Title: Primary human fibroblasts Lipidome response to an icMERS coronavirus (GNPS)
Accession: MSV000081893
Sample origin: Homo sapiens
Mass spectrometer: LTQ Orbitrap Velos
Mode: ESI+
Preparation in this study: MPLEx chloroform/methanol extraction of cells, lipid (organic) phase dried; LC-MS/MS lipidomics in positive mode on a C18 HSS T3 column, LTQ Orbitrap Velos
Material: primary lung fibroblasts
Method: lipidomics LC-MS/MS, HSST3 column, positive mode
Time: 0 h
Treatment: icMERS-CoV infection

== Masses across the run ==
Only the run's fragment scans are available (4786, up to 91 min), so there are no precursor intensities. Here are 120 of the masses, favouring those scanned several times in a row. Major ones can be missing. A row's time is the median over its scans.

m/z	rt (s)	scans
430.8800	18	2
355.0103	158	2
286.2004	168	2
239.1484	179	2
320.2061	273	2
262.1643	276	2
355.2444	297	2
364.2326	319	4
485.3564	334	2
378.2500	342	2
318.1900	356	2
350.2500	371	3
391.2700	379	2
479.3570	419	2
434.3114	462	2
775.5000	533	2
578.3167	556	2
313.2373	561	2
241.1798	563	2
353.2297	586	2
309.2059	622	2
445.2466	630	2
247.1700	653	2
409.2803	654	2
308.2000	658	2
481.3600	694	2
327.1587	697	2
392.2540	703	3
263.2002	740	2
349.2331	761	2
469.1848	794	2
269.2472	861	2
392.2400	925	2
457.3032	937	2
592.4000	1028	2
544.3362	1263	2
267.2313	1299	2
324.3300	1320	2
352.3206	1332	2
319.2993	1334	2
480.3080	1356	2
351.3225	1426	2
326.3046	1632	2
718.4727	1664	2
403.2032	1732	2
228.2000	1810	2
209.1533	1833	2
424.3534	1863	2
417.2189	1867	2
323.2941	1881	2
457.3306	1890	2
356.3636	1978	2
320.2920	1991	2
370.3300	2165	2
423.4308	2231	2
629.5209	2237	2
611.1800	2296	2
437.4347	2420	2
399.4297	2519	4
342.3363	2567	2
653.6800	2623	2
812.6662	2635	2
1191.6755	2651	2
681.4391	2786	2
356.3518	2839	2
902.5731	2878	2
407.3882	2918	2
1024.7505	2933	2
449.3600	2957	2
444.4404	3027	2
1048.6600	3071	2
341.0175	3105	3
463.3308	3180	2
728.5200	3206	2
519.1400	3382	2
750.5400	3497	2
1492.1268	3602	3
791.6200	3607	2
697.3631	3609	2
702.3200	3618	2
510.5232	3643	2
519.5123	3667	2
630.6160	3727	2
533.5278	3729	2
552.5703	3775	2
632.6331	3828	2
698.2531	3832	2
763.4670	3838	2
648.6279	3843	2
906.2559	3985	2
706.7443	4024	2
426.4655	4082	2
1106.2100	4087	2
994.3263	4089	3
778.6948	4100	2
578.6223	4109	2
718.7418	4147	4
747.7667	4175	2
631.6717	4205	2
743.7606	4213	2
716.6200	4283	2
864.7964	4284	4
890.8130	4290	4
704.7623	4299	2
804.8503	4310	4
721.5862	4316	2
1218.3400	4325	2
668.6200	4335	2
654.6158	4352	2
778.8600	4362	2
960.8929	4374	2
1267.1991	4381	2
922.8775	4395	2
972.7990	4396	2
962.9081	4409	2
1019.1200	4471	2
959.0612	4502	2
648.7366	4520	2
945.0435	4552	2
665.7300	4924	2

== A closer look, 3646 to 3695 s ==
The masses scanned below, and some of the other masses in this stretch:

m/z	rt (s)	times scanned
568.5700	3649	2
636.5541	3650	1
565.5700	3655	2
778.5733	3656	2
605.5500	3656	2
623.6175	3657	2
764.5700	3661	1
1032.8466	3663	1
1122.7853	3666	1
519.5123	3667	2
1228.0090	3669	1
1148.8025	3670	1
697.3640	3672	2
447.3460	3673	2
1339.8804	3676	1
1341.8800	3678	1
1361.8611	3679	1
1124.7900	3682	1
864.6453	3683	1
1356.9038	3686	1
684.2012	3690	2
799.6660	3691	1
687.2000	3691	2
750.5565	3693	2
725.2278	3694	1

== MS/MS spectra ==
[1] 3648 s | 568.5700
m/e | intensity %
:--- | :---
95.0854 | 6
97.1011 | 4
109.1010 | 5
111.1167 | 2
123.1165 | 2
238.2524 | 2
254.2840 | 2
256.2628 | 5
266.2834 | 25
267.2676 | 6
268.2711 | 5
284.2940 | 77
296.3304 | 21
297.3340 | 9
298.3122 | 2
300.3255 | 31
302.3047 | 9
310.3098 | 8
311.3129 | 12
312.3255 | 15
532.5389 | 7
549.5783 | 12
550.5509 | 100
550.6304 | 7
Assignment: Reads as inorganic or metal-containing ion. This scan alone may not settle the call. Confidence 0.74.

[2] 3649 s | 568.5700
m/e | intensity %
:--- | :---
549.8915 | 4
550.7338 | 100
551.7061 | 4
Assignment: Reads as inorganic or metal-containing ion. This scan alone may not settle the call. Confidence 0.75.

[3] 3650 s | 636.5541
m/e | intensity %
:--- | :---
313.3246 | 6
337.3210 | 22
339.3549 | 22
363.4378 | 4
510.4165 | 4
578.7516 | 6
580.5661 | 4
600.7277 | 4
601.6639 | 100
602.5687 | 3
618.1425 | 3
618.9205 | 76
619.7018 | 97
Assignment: Reads as inorganic or metal-containing ion. This scan alone may not settle the call. Confidence 0.78.

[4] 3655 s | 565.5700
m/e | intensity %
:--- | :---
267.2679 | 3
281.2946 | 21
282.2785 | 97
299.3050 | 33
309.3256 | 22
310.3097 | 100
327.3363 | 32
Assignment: [M+H]+ of C36H72N2O2; a weak lead is N-[2-(hexadecanoylamino)ethyl]octadecanamide, CCCCCCCCCCCCCCCCCC(=O)NCCNC(=O)CCCCCCCCCCCCCCC or something close to it. Confidence 0.52.
Candidates for C36H72N2O2 [M+H]+, with the chance of each: N-[2-(hexadecanoylamino)ethyl]octadecanamide, CCCCCCCCCCCCCCCCCC(=O)NCCNC(=O)CCCCCCCCCCCCCCC: 43% | not listed: 57%
Peak assignments: 327.3363 C20H43N2O+ | 310.3097 C20H40NO+ | 309.3256 C20H41N2+ | 299.3050 C18H39N2O+ | 282.2785 C18H36NO+ | 281.2946 C18H37N2+

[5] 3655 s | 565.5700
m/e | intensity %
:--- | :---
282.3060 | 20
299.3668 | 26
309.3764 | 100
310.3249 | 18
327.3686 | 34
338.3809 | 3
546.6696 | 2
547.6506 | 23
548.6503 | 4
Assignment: Ion formula C36H73N2O2+; adduct and structure open. This scan alone may not settle the call. Some main peaks are unassigned, so the spectrum may be mixed.

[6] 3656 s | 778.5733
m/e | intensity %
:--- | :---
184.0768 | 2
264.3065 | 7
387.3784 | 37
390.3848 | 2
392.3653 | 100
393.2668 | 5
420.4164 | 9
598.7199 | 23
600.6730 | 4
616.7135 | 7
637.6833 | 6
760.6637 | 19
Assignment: Ion formula probably C45H81NO7P+.
Peak assignments: 420.4164 C28H54NO+

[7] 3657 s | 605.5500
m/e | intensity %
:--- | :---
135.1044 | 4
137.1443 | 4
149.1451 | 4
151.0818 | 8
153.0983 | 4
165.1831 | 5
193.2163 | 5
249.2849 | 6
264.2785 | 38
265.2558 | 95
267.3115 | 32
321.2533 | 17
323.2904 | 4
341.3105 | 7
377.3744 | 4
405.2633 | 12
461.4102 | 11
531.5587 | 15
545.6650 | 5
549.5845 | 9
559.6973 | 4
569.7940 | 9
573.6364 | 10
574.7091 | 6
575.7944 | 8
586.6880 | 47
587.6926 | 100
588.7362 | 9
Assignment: Ion formula probably C39H73O4+.

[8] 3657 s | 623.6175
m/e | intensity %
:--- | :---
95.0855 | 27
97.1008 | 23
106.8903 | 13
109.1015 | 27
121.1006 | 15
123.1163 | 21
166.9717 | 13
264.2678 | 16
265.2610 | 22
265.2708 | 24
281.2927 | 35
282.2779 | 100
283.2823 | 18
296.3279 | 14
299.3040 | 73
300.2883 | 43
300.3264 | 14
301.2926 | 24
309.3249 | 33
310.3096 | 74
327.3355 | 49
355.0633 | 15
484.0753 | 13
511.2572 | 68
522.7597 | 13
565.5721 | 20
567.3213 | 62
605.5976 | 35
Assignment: Reads as inorganic or metal-containing ion. This scan alone may not settle the call. Confidence 0.76.

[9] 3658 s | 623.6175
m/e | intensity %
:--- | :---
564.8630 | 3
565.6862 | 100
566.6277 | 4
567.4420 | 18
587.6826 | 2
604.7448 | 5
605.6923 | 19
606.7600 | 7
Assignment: Reads as inorganic or metal-containing ion. This scan alone may not settle the call. Confidence 0.77.

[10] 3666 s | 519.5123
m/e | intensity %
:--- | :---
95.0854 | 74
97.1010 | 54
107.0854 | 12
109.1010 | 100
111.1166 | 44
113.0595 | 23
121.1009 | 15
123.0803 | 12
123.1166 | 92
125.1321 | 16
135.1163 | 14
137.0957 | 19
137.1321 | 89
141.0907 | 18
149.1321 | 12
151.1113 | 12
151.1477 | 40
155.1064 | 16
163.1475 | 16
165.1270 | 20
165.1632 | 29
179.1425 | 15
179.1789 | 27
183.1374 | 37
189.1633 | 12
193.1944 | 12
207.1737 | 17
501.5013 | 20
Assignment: Likely formula C35H66O2 ([M+H]+, ion C35H67O2+). Confidence 0.81.
Candidates for C35H66O2 [M+H]+, with the chance of each: CCCCCCCCCCCCCCCCCCCCCCCCCCCCCCC1=CC(C)OC1=O (in silico): 12% | not listed: 88%
Peak assignments: 501.5013 C35H65O+ (loss of H2O) | 207.1737 C14H23O+ | 193.1944 C14H25+ | 189.1633 C14H21+ | 183.1374 C11H19O2+ | 179.1789 C13H23+ | 179.1425 C12H19O+ | 165.1632 C12H21+ | 165.1270 C11H17O+ | 163.1475 C12H19+ | 155.1064 C9H15O2+ | 151.1477 C11H19+ | 151.1113 C10H15O+ | 149.1321 C11H17+ | 141.0907 C8H13O2+ | 137.1321 C10H17+ | 137.0957 C9H13O+ | 135.1163 C10H15+ | 125.1321 C9H17+ | 123.1166 C9H15+ | 123.0803 C8H11O+ | 121.1009 C9H13+ | 113.0595 C6H9O2+ | 111.1166 C8H15+ | 109.1010 C8H13+ | 107.0854 C8H11+ | 97.1010 C7H13+ | 95.0854 C7H11+

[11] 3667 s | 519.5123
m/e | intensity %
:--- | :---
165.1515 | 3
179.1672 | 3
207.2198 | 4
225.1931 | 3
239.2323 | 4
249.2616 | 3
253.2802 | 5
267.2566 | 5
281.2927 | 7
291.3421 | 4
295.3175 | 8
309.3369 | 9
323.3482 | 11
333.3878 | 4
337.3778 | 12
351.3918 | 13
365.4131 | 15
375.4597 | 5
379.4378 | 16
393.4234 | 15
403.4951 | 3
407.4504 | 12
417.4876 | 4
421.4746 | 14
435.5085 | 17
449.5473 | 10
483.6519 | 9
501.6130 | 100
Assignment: Ion formula probably C35H67O2+. This scan alone may not settle the call. Some main peaks are unassigned, so the spectrum may be mixed.

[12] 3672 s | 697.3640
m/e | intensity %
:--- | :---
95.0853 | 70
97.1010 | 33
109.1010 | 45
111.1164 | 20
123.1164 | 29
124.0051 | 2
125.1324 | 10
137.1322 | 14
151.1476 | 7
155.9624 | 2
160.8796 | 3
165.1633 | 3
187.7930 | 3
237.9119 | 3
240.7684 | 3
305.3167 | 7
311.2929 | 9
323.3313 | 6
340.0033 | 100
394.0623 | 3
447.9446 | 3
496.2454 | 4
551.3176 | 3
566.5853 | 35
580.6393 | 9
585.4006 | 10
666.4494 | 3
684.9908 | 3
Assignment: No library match. No formula scored well. Small ions: 151.1476 C11H19+, 137.1322 C10H17+, 125.1324 C9H17+, 123.1164 C9H15+, 111.1164 C8H15+, 109.1010 C8H13+, 97.1010 C7H13+, 95.0853 C7H11+.

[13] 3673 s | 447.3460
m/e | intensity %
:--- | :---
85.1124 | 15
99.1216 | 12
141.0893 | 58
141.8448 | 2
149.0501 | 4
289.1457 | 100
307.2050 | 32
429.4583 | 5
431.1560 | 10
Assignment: Ion formula probably C28H47O4+. This scan alone may not settle the call. Some main peaks are unassigned, so the spectrum may be mixed.

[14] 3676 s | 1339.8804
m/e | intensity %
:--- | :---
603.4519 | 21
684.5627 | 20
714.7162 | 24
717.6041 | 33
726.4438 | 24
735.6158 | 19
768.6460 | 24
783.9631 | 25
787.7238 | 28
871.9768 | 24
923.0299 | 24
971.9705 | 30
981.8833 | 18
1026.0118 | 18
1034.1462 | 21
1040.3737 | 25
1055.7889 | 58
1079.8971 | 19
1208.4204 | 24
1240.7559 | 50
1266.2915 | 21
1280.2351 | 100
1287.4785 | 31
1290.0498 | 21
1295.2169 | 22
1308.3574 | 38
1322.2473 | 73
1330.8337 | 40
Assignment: Ion formula probably C68H127N2O23+. This ion alone may not settle the call. Some main peaks are unassigned, so the spectrum may be mixed.

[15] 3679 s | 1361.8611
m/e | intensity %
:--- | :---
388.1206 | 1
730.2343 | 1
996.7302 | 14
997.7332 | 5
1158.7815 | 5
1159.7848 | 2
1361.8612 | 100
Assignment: Likely formula C68H126N2O23 ([M+Na]+, ion C68H126N2NaO23+). Confidence 0.85.
Candidates for C68H126N2O23 [M+Na]+, with the chance of each: Gb4Cer d18:1/24:0, CCCCCCCCCCCCCC=CC(O)C(COC1OC(CO)C(OC2OC(CO)C(OC3OC(CO)C(O)C(OC4OC(CO)C(O)C(O)C4NC(C)=O)C3O)C(O)C2O)C(O)C1O)NC(=O)CCCCCCCCCCCCCCCCCCCCCCC: 12% | not listed: 88%
Peak assignments: 1361.8612 precursor | 1158.7815 C60H113NNaO18+

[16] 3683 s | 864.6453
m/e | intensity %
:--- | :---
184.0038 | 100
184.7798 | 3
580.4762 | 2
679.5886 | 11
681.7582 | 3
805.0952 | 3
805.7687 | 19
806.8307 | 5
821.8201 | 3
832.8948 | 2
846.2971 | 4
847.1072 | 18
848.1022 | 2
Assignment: Tentatively the lipid PC 42:5 (C50H90NO8P, [M+H]+). This scan alone may not settle the call. Confidence 0.67.

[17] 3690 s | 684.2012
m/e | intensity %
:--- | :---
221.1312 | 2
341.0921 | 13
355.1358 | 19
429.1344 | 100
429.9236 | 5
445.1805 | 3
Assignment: Reads as siloxane background ion. This scan alone may not settle the call. Confidence 0.93.

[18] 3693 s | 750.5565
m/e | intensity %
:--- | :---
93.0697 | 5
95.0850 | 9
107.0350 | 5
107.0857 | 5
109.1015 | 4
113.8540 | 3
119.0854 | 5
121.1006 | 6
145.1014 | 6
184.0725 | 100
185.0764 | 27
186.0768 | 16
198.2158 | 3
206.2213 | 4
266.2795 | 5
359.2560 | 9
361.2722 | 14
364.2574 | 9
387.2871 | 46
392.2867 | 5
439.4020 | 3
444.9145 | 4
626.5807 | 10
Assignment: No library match. No formula scored well. Small ions: 145.1014 C11H13+, 119.0854 C9H11+, 107.0857 C8H11+.

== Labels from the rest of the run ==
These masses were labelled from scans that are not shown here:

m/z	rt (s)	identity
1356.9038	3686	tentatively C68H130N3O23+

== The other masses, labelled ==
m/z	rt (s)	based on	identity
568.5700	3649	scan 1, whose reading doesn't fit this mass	not assigned
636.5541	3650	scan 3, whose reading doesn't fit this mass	not assigned
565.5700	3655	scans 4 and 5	tentatively N-[2-(hexadecanoylamino)ethyl]octadecanamide or an isomer, C36H72N2O2 [M+H]+, usually a lab contaminant
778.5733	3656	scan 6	tentatively C45H81NO7P+
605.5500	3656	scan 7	tentatively C39H73O4+
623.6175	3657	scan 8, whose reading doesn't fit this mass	not assigned
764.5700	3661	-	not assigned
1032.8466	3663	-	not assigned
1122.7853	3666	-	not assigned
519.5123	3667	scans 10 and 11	probably C35H66O2 [M+H]+
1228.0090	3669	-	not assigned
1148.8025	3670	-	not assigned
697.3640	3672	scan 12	not assigned
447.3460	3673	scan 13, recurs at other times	tentatively C28H47O4+ (the spectrum may be mixed) (perhaps background, or a peak's tail)
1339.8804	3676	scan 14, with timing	probably [M+H]+ of the molecule that gives 1361.8611 (C68H126N2O23)
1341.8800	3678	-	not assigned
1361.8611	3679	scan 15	probably C68H126N2O23 [M+Na]+
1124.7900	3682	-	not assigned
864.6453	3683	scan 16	tentatively PC 42:5, C50H90NO8P [M+H]+
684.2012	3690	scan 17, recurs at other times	probably a siloxane background ion (perhaps background, or a peak's tail)
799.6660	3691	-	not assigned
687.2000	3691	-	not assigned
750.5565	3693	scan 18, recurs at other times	not assigned (perhaps background, or a peak's tail)
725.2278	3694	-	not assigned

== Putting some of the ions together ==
- At 3679 s, 2 masses probably come from one molecule, C68H126N2O23: 1361.8611 [M+Na]+ and 1339.8804 [M+H]+.